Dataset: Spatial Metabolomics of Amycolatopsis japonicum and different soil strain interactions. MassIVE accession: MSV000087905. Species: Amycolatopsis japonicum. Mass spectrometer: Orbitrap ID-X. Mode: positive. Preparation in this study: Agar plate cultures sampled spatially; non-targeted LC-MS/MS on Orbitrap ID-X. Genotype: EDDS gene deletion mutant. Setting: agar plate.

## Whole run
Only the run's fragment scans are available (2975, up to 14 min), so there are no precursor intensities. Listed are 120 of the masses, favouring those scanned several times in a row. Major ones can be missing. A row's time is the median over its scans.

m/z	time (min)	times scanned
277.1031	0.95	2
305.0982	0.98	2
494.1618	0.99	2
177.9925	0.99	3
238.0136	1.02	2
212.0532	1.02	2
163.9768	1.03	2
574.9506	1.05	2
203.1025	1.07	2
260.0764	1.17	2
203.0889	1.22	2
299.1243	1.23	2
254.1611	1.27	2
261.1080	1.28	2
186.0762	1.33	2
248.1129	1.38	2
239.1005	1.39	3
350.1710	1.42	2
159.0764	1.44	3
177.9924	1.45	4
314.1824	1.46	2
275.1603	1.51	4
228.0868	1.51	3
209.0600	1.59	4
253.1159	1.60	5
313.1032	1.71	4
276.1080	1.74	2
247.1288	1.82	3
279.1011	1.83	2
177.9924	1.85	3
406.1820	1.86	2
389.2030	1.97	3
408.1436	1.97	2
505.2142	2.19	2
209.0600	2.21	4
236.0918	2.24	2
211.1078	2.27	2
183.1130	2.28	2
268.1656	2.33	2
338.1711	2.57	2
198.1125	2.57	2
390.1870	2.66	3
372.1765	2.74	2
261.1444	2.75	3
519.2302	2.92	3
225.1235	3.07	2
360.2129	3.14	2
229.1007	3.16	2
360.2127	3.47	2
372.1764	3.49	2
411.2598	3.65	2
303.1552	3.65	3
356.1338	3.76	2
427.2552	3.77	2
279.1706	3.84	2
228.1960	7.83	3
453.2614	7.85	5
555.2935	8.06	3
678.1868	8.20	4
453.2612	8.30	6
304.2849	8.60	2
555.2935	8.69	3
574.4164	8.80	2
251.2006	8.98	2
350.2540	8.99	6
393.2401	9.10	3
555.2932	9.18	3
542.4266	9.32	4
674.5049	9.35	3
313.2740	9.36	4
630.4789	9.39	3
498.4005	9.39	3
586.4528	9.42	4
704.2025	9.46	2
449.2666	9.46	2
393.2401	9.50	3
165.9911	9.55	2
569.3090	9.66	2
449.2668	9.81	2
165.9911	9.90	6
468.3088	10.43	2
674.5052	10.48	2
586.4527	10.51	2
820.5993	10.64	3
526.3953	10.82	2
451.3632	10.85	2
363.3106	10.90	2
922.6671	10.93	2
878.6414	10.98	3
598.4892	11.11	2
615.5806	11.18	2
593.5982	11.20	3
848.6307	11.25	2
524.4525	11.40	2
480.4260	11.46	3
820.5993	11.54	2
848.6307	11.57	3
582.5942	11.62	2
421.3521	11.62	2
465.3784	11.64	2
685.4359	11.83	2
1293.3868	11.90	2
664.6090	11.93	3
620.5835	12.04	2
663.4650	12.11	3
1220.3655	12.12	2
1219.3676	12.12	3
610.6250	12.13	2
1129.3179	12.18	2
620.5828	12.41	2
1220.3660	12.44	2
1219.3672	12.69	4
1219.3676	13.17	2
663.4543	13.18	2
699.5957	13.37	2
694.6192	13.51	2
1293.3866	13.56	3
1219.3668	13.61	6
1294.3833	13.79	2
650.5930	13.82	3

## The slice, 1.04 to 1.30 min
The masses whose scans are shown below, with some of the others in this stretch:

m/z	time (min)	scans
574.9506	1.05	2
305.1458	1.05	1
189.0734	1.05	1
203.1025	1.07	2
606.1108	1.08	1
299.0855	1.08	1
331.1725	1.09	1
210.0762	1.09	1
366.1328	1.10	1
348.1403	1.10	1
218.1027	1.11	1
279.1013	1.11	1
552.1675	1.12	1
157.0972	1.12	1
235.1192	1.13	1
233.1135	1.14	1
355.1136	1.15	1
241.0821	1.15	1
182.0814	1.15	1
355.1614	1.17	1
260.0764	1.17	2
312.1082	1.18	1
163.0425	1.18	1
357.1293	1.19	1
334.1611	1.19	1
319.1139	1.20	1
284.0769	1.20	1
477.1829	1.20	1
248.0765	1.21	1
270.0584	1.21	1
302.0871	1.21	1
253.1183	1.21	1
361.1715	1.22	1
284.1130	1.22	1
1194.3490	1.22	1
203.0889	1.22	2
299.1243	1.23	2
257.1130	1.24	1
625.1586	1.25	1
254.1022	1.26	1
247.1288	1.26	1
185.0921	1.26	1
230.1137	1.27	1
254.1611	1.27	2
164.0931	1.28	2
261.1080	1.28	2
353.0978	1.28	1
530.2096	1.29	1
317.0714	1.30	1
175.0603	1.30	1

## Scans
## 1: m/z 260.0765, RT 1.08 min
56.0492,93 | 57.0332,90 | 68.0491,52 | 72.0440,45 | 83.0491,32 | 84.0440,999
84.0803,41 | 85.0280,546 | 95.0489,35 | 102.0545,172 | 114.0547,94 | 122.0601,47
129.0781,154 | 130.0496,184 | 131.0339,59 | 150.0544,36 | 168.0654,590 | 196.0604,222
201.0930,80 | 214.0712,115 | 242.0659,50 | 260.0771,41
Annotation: C10H14NO7+; most likely C10H13NO7 as [M+H]+. No structure assigned. (p = 0.85).
Peak assignments:
- 260.0771 C10H14NO7+ precursor
- 242.0659 C10H12NO6+ (H2O lost)
- 214.0712 C9H12NO5+ (CH2O2 lost)
- 196.0604 C9H10NO4+ (CH2O2 + H2O lost)
- 168.0654 C8H10NO3+ (C2H4O4 lost)
- 131.0339 C5H7O4+
- 130.0496 C5H8NO3+
- 122.0601 C7H8NO+
- 114.0547 C5H8NO2+
- 102.0545 C4H8NO2+
- 85.0280 C4H5O2+
- 84.0803 C5H10N+
- 84.0440 C4H6NO+
- 72.0440 C3H6NO+
- 68.0491 C4H6N+
- 57.0332 C3H5O+
- 56.0492 C3H6N+

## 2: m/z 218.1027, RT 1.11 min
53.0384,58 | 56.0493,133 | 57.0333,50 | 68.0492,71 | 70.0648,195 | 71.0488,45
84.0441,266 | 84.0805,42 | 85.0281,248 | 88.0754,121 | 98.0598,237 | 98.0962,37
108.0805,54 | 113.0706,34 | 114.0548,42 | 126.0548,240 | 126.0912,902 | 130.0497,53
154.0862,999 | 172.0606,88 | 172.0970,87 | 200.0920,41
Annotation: C9H16NO5+; most likely C9H15NO5 as [M+H]+. No structure assigned. (p = 0.92).
Possible structures for C9H15NO5 [M+H]+ (probability):
- 0.18 CC(=O)C(C)NC(CCC(=O)O)C(=O)O (in silico)
- 0.82 other
Peak assignments:
- 200.0920 C9H14NO4+ (H2O lost)
- 172.0970 C8H14NO3+ (CH2O2 lost)
- 172.0606 C7H10NO4+ (C2H6O lost)
- 154.0862 C8H12NO2+ (CH2O2 + H2O lost)
- 130.0497 C5H8NO3+ (C4H8O2 lost)
- 126.0912 C7H12NO+ (C2H4O4 lost)
- 126.0548 C6H8NO2+ (C3H8O3 lost)
- 114.0548 C5H8NO2+
- 108.0805 C7H10N+
- 98.0598 C5H8NO+
- 88.0754 C4H10NO+
- 85.0281 C4H5O2+
- 84.0805 C5H10N+
- 84.0441 C4H6NO+
- 71.0488 C4H7O+
- 70.0648 C4H8N+
- 68.0492 C4H6N+
- 57.0333 C3H5O+
- 56.0493 C3H6N+
- 53.0384 C4H5+

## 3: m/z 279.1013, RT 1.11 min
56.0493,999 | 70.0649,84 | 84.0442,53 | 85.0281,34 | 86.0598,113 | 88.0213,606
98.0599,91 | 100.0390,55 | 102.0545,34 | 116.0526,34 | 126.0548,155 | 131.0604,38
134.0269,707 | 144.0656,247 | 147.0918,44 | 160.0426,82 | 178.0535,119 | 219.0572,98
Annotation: C10H19N2O5S+; most likely C10H18N2O5S as [M+H]+. No structure assigned. (p = 0.97).
Possible structures for C10H18N2O5S [M+H]+ (probability):
- 0.19 CC(=O)NC(CCSCCC(N)C(=O)O)C(=O)O (in silico)
- 0.81 other
Peak assignments:
- 178.0535 C6H12NO3S+
- 160.0426 C6H10NO2S+
- 147.0918 C9H11N2+
- 144.0656 C6H10NO3+
- 134.0269 C4H8NO2S+
- 126.0548 C6H8NO2+
- 100.0390 C4H6NO2+
- 98.0599 C5H8NO+
- 88.0213 C3H6NS+
- 86.0598 C4H8NO+
- 84.0442 C4H6NO+
- 70.0649 C4H8N+
- 56.0493 C3H6N+

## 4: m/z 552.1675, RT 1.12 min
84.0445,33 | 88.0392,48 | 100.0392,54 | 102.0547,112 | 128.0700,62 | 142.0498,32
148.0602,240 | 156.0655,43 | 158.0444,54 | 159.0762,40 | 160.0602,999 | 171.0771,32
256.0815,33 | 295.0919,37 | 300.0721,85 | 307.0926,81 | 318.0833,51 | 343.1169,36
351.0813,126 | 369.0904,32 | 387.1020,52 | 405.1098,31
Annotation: Fragments with one fitting formula: 160.0602 C6H10NO4+, 158.0444 C6H8NO4+, 148.0602 C5H10NO4+, 128.0700 C6H10NO2+, 102.0547 C4H8NO2+, 100.0392 C4H6NO2+.

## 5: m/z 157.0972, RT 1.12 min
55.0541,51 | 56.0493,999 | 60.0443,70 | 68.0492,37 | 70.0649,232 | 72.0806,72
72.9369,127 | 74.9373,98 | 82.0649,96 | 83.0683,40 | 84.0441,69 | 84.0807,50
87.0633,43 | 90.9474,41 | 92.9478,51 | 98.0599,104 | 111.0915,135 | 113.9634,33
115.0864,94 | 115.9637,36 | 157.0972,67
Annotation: C7H13N2O2+; most likely C7H12N2O2 as [M+H]+. No structure assigned. (p = 0.91).
Peak assignments:
- 157.0972 C7H13N2O2+ precursor
- 115.0864 C5H11N2O+ (C2H2O lost)
- 111.0915 C6H11N2+ (CH2O2 lost)
- 98.0599 C5H8NO+ (C2H5NO lost)
- 84.0807 C5H10N+ (C2H3NO2 lost)
- 84.0441 C4H6NO+ (C3H7NO lost)
- 82.0649 C5H8N+ (C2H5NO2 lost)
- 72.0806 C4H10N+ (C3H3NO2 lost)
- 70.0649 C4H8N+ (C3H5NO2 lost)
- 60.0443 C2H6NO+ (C5H7NO lost)
- 56.0493 C3H6N+
- 55.0541 C4H7+

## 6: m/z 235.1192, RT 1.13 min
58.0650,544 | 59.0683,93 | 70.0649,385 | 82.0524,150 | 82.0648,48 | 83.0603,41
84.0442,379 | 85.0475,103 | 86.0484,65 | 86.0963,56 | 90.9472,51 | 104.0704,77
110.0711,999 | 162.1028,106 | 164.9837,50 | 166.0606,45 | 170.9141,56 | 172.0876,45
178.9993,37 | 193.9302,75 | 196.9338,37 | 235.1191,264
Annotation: Cyclo(his-pro), O=C1C(Cc2cnc[nH]2)N=C(O)C2CCCN12; C11H14N4O2, [M+H]+. No standard was run. (p = 0.92).
Possible structures for C11H14N4O2 [M+H]+ (probability):
- 0.92 Cyclo(his-pro), O=C1C(Cc2cnc[nH]2)N=C(O)C2CCCN12
- 0.08 other
Peak assignments:
- 235.1191 C11H15N4O2+ precursor
- 172.0876 C10H10N3+ (CH5NO2 lost)
- 166.0606 C7H8N3O2+ (C4H7N lost)
- 162.1028 C9H12N3+ (C2H3NO2 lost)
- 110.0711 C5H8N3+ histidine immonium
- 104.0704 C4H10NO2+
- 86.0963 C5H12N+
- 84.0442 C4H6NO+
- 83.0603 C4H7N2+ (*Cc1cnc[nH]1)
- 82.0648 C5H8N+
- 70.0649 C4H8N+ pyrrolinium (proline/pyrrolidine immonium)
- 58.0650 C3H8N+

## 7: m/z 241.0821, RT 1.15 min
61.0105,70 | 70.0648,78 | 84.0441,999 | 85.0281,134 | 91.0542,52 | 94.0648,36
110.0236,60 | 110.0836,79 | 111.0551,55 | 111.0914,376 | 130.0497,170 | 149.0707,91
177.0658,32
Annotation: Ion formula C10H13N2O5+; adduct and structure open. (p = 0.95). Class: Carboxylic acids and derivatives.
Possible structures (probability):
- 0.20 PyroGlu-Glu, O=C(O)CCC(NC(=O)C1CCC(=O)N1)C(=O)O as [M+H-H2O]+
- 0.06 O=C(O)CCC1N=C(O)C(CCC(=O)O)N=C1O as [M+H-H2O]+
- 0.04 2-(1H-pyrrole-2-carbonylamino)pentanedioic acid, O=C(O)CCC(NC(=O)c1ccc[nH]1)C(=O)O as [M+H]+
- 0.03 NC(CCC(=O)O)C(=O)N1C(=O)CCC1C(=O)O as [M+H-H2O]+ (in silico)
- 0.67 other
Peak assignments:
- 149.0707 C8H9N2O+ (C2H4O4 lost)
- 130.0497 C5H8NO3+
- 111.0914 C6H11N2+
- 111.0551 C5H7N2O+
- 110.0236 C5H4NO2+
- 91.0542 C7H7+
- 85.0281 C4H5O2+
- 84.0441 C4H6NO+
- 70.0648 C4H8N+

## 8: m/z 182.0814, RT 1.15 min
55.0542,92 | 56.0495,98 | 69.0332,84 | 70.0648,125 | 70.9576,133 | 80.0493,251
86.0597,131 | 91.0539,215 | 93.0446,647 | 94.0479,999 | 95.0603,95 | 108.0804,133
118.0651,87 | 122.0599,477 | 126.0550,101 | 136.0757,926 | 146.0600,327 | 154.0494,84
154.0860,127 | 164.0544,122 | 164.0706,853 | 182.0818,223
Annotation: C9H12NO3+; most likely C9H11NO3 as [M+H]+. No structure assigned. (p = 0.79).
Peak assignments:
- 182.0818 C9H12NO3+ precursor
- 164.0706 C9H10NO2+ (H2O lost)
- 154.0860 C8H12NO2+ (CO lost)
- 154.0494 C7H8NO3+ (C2H4 lost)
- 146.0600 C9H8NO+ (2 H2O lost)
- 136.0757 C8H10NO+ (CH2O2 lost)
- 126.0550 C6H8NO2+ (C3H4O lost)
- 122.0599 C7H8NO+ (C2H4O2 lost)
- 118.0651 C8H8N+ (CH2O2 + H2O lost)
- 108.0804 C7H10N+ (C2H2O3 lost)
- 91.0539 C7H7+ (C2H5NO3 lost)
- 86.0597 C4H8NO+ (C5H4O2 lost)
- 80.0493 C5H6N+
- 70.0648 C4H8N+
- 69.0332 C4H5O+
- 56.0495 C3H6N+
- 55.0542 C4H7+

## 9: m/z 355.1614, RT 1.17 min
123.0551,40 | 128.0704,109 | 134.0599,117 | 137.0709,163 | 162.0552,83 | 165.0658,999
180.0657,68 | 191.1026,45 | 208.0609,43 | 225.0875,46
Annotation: C15H23N4O6+; most likely C15H22N4O6 as [M+H]+. No structure assigned. (p = 0.72).
Peak assignments:
- 225.0875 C10H13N2O4+
- 208.0609 C10H10NO4+
- 191.1026 C7H15N2O4+
- 180.0657 C9H10NO3+
- 165.0658 C8H9N2O2+
- 162.0552 C9H8NO2+
- 137.0709 C7H9N2O+
- 134.0599 C8H8NO+
- 128.0704 C6H10NO2+

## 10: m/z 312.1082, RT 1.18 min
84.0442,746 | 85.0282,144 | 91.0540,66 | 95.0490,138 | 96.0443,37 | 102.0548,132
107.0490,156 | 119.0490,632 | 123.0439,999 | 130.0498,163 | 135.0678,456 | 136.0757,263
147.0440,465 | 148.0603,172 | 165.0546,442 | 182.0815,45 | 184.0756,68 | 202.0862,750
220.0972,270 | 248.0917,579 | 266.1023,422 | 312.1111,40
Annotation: C14H18NO7+; most likely C14H17NO7 as [M+H]+. No structure assigned. (p = 1.00).
Possible structures for C14H17NO7 [M+H]+ (probability):
- 0.15 O=C(O)CCC(NC(Cc1ccc(O)cc1)C(=O)O)C(=O)O
- 0.85 other
Peak assignments:
- 312.1111 C14H18NO7+ precursor
- 266.1023 C13H16NO5+ (CH2O2 lost)
- 248.0917 C13H14NO4+ (CH2O2 + H2O lost)
- 220.0972 C12H14NO3+ (C2H4O4 lost)
- 202.0862 C12H12NO2+
- 184.0756 C12H10NO+
- 182.0815 C9H12NO3+
- 165.0546 C9H9O3+
- 148.0603 C5H10NO4+
- 147.0440 C9H7O2+
- 136.0757 C8H10NO+
- 135.0678 C8H9NO+•
- 130.0498 C5H8NO3+
- 123.0439 C7H7O2+
- 119.0490 C8H7O+
- 107.0490 C7H7O+
- 102.0548 C4H8NO2+
- 95.0490 C6H7O+
- 91.0540 C7H7+
- 85.0282 C4H5O2+
- 84.0442 C4H6NO+

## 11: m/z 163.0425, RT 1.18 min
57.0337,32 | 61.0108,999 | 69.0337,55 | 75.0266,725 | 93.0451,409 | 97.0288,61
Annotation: C6H11O3S+; most likely C6H10O3S as [M+H]+. No structure assigned. (p = 0.72).
Possible structures (probability):
- 0.39 5-methylsulfanyl-3-oxopentanoic acid, CSCCC(=O)CC(=O)O as [M+H]+
- 0.08 S5-methyl-5-thio-ribose, CSCC1OC(O)C(O)C1O as [M+H-H2O]+
- 0.05 1,2-dihydroxy-5-(methylthio)pent-1-en-3-one, CSCCC(=O)C(O)=CO as [M+H]+
- 0.48 other
Peak assignments:
- 97.0288 C5H5O2+
- 75.0266 C3H7S+ (C3H4O3 lost)
- 69.0337 C4H5O+ (C2H6O2S lost)
- 61.0108 C2H5S+

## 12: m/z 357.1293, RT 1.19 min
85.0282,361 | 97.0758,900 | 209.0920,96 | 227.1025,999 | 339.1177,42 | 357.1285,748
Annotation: Tentative composition C15H21N2O8+. This ion alone may not settle the call. (p = 0.54).
Peak assignments:
- 357.1285 C15H21N2O8+ precursor
- 339.1177 C15H19N2O7+ (H2O lost)
- 227.1025 C10H15N2O4+
- 209.0920 C10H13N2O3+
- 97.0758 C5H9N2+
- 85.0282 C4H5O2+

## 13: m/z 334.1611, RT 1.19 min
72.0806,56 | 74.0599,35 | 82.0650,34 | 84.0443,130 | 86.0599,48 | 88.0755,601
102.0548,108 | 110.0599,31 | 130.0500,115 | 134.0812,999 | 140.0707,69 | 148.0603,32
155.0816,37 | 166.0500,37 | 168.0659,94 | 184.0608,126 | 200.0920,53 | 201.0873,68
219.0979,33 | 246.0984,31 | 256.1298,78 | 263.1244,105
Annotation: C13H24N3O7+; most likely C13H23N3O7 as [M+H]+. No structure assigned. (p = 0.95).
Peak assignments:
- 263.1244 C10H19N2O6+ (C3H5NO lost)
- 201.0873 C8H13N2O4+
- 200.0920 C9H14NO4+
- 184.0608 C8H10NO4+
- 168.0659 C8H10NO3+
- 140.0707 C7H10NO2+
- 134.0812 C5H12NO3+
- 130.0500 C5H8NO3+
- 102.0548 C4H8NO2+
- 88.0755 C4H10NO+
- 86.0599 C4H8NO+
- 84.0443 C4H6NO+
- 72.0806 C4H10N+

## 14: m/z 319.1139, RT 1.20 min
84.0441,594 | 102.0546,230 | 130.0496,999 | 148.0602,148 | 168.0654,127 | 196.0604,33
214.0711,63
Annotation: C12H19N2O8+; most likely C12H18N2O8 as [M+H]+. No structure assigned. (p = 0.99).
Possible structures for C12H18N2O8 [M+H]+ (probability):
- 0.19 CC(=O)NC(CCC(=O)NC(CCC(=O)O)C(=O)O)C(=O)O (in silico)
- 0.04 CC(=O)NC(CCC(=O)O)C(=O)NC(CCC(=O)O)C(=O)O
- 0.77 other
Peak assignments:
- 214.0711 C9H12NO5+
- 168.0654 C8H10NO3+
- 148.0602 C5H10NO4+
- 130.0496 C5H8NO3+
- 102.0546 C4H8NO2+
- 84.0441 C4H6NO+

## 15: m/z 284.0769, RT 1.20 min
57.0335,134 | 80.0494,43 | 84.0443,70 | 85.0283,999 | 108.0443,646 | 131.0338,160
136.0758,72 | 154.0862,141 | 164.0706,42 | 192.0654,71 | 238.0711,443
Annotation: Ion formula C12H14NO7+; adduct and structure open. (p = 0.99).
Peak assignments:
- 238.0711 C11H12NO5+ (CH2O2 lost)
- 192.0654 C10H10NO3+ (C2H4O4 lost)
- 164.0706 C9H10NO2+
- 154.0862 C8H12NO2+
- 136.0758 C8H10NO+
- 131.0338 C5H7O4+
- 108.0443 C6H6NO+
- 85.0283 C4H5O2+
- 84.0443 C4H6NO+
- 80.0494 C5H6N+
- 57.0335 C3H5O+

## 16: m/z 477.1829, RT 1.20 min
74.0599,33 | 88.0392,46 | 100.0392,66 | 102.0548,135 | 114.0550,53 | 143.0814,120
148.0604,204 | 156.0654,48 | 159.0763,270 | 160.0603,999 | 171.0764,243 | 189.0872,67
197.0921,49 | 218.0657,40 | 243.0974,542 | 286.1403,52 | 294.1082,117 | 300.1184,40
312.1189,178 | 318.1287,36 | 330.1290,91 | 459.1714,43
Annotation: C18H29N4O11+; most likely C18H28N4O11 as [M+H]+. No structure assigned. (p = 0.78). Class: Carboxylic acids and derivatives.
Peak assignments:
- 459.1714 C18H27N4O10+ (H2O lost)
- 330.1290 C13H20N3O7+
- 312.1189 C13H18N3O6+
- 300.1184 C12H18N3O6+
- 294.1082 C13H16N3O5+
- 243.0974 C10H15N2O5+
- 197.0921 C9H13N2O3+
- 189.0872 C7H13N2O4+
- 171.0764 C7H11N2O3+
- 160.0603 C6H10NO4+
- 159.0763 C6H11N2O3+
- 156.0654 C7H10NO3+
- 148.0604 C5H10NO4+
- 143.0814 C6H11N2O2+
- 114.0550 C5H8NO2+
- 102.0548 C4H8NO2+
- 100.0392 C4H6NO2+
- 88.0392 C3H6NO2+

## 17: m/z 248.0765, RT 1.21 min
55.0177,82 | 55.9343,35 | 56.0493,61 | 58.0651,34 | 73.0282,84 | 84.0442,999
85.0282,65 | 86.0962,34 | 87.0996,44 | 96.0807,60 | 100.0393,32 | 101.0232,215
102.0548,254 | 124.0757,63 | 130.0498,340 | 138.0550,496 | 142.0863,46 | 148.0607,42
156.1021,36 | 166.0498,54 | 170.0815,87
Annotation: [M+H]+ of C9H13NO7; best candidate, uncertain: N(2)-Succinylglutamate, O=C(O)CCC(=O)NC(CCC(=O)O)C(=O)O. (p = 0.62). Class: Carboxylic acids and derivatives.
Possible structures for C9H13NO7 [M+H]+ (probability):
- 0.62 N(2)-Succinylglutamate, O=C(O)CCC(=O)NC(CCC(=O)O)C(=O)O
- 0.38 other
Peak assignments:
- 170.0815 C8H12NO3+ (CH2O4 lost)
- 166.0498 C8H8NO3+
- 148.0607 C5H10NO4+
- 142.0863 C7H12NO2+
- 138.0550 C7H8NO2+
- 130.0498 C5H8NO3+
- 124.0757 C7H10NO+
- 102.0548 C4H8NO2+
- 101.0232 C4H5O3+
- 96.0807 C6H10N+
- 85.0282 C4H5O2+
- 84.0442 C4H6NO+
- 73.0282 C3H5O2+
- 56.0493 C3H6N+
- 55.0177 C3H3O+

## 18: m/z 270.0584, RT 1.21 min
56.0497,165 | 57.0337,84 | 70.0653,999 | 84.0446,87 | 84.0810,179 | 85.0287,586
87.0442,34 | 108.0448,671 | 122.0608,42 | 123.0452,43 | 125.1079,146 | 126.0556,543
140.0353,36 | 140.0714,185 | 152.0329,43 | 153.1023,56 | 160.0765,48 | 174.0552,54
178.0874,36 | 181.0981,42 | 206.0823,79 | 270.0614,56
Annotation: Elutes with scan 17, and together they fit one molecule, C9H13NO7, as [M+H]+ there and [M+Na]+ here. The ion is then C9H13NNaO7+.
Peak assignments:
- 140.0714 C7H10NO2+
- 126.0556 C6H8NO2+
- 122.0608 C7H8NO+
- 108.0448 C6H6NO+
- 85.0287 C4H5O2+
- 84.0810 C5H10N+
- 84.0446 C4H6NO+
- 70.0653 C4H8N+
- 57.0337 C3H5O+
- 56.0497 C3H6N+

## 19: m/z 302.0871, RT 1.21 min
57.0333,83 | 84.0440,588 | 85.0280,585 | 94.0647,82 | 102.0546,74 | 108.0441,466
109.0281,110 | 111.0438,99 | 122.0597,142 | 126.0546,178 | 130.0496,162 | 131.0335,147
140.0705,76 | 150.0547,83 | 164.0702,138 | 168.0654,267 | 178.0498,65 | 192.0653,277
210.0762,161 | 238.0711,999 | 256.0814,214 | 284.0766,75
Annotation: C12H16NO8+; most likely C12H15NO8 as [M+H]+. No structure assigned. (p = 0.94).
Peak assignments:
- 284.0766 C12H14NO7+ (H2O lost)
- 256.0814 C11H14NO6+ (CH2O2 lost)
- 238.0711 C11H12NO5+ (CH2O2 + H2O lost)
- 210.0762 C10H12NO4+ (C2H4O4 lost)
- 192.0653 C10H10NO3+
- 178.0498 C9H8NO3+
- 168.0654 C8H10NO3+
- 164.0702 C9H10NO2+
- 150.0547 C8H8NO2+
- 140.0705 C7H10NO2+
- 131.0335 C5H7O4+
- 130.0496 C5H8NO3+
- 126.0546 C6H8NO2+
- 122.0597 C7H8NO+
- 111.0438 C6H7O2+
- 109.0281 C6H5O2+
- 108.0441 C6H6NO+
- 102.0546 C4H8NO2+
- 94.0647 C6H8N+
- 85.0280 C4H5O2+
- 84.0440 C4H6NO+
- 57.0333 C3H5O+

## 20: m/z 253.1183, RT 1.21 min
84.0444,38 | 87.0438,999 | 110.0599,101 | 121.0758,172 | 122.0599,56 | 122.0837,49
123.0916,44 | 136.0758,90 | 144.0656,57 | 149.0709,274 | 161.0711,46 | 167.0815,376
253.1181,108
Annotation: Ion formula C12H17N2O4+; adduct and structure open. (p = 0.99).
Peak assignments:
- 253.1181 C12H17N2O4+ precursor
- 167.0815 C8H11N2O2+ (C4H6O2 lost)
- 161.0711 C9H9N2O+ (C3H8O3 lost)
- 149.0709 C8H9N2O+
- 144.0656 C6H10NO3+
- 136.0758 C8H10NO+
- 123.0916 C7H11N2+
- 122.0599 C7H8NO+
- 121.0758 C7H9N2+
- 110.0599 C6H8NO+
- 87.0438 C4H7O2+

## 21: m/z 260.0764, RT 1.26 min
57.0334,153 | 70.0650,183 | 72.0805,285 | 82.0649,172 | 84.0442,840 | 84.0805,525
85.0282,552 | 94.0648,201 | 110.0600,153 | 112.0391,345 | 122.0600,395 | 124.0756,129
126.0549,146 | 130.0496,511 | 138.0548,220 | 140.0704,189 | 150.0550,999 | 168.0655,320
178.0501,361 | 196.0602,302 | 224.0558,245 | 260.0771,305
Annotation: Tentative composition C10H14NO7+. (p = 0.81).
Peak assignments:
- 260.0771 C10H14NO7+ precursor
- 224.0558 C10H10NO5+ (2 H2O lost)
- 196.0602 C9H10NO4+ (CH2O2 + H2O lost)
- 178.0501 C9H8NO3+
- 168.0655 C8H10NO3+ (C2H4O4 lost)
- 150.0550 C8H8NO2+
- 140.0704 C7H10NO2+
- 138.0548 C7H8NO2+
- 130.0496 C5H8NO3+
- 126.0549 C6H8NO2+
- 124.0756 C7H10NO+
- 122.0600 C7H8NO+
- 112.0391 C5H6NO2+
- 110.0600 C6H8NO+
- 94.0648 C6H8N+
- 85.0282 C4H5O2+
- 84.0805 C5H10N+
- 84.0442 C4H6NO+
- 82.0649 C5H8N+
- 72.0805 C4H10N+
- 70.0650 C4H8N+
- 57.0334 C3H5O+

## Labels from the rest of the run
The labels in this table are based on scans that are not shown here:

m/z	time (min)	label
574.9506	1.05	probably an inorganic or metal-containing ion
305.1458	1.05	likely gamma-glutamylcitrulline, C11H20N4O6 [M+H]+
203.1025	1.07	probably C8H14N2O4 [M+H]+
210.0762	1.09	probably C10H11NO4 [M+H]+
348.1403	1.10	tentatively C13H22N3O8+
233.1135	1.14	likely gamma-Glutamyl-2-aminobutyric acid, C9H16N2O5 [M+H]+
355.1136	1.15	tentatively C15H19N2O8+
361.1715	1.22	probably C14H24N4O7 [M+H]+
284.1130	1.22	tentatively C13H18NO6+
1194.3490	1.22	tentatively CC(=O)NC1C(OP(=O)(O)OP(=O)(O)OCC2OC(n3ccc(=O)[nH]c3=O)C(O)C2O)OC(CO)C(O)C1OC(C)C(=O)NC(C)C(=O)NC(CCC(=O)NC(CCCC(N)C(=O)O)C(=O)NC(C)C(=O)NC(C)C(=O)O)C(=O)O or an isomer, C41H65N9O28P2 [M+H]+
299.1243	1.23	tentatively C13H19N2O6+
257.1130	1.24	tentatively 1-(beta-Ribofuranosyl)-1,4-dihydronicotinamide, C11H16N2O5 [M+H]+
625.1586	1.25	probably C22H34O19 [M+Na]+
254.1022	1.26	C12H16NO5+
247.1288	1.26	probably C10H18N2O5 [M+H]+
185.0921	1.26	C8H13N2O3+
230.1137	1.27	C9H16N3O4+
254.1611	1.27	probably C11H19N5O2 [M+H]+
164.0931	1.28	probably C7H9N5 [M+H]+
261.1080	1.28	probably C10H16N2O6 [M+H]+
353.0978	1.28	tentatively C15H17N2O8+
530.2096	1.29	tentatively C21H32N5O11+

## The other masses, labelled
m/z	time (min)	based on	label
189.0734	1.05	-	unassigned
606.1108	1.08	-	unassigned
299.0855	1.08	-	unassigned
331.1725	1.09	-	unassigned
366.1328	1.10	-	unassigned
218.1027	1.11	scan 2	probably C9H15NO5 [M+H]+
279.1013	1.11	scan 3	probably C10H18N2O5S [M+H]+
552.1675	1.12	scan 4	unassigned
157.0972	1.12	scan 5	probably C7H12N2O2 [M+H]+
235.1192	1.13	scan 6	Cyclo(his-pro), C11H14N4O2 [M+H]+
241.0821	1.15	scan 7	C10H13N2O5+
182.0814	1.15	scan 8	probably C9H11NO3 [M+H]+
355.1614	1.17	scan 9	probably C15H22N4O6 [M+H]+
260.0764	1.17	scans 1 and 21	probably C10H13NO7 [M+H]+
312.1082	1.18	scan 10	probably C14H17NO7 [M+H]+
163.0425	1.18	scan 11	probably C6H10O3S [M+H]+
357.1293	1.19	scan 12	tentatively C15H21N2O8+
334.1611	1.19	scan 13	probably C13H23N3O7 [M+H]+
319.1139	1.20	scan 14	probably C12H18N2O8 [M+H]+
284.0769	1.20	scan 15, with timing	probably [M+H-H2O]+ of the molecule that gives 302.0871 (C12H15NO8)
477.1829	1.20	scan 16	probably C18H28N4O11 [M+H]+
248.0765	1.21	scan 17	tentatively N(2)-Succinylglutamate, C9H13NO7 [M+H]+
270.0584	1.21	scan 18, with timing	probably [M+Na]+ of the molecule that gives 248.0765 (tentatively N(2)-Succinylglutamate)
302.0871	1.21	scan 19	probably C12H15NO8 [M+H]+
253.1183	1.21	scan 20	C12H17N2O4+
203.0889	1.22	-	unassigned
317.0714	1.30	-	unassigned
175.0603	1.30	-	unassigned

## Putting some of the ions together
- At 1.21 min, 2 masses probably come from one molecule, tentatively N(2)-Succinylglutamate (C9H13NO7): 248.0765 [M+H]+ and 270.0584 [M+Na]+.
- At 1.21 min, 2 masses probably come from one molecule, C12H15NO8: 302.0871 [M+H]+ and 284.0769 [M+H-H2O]+.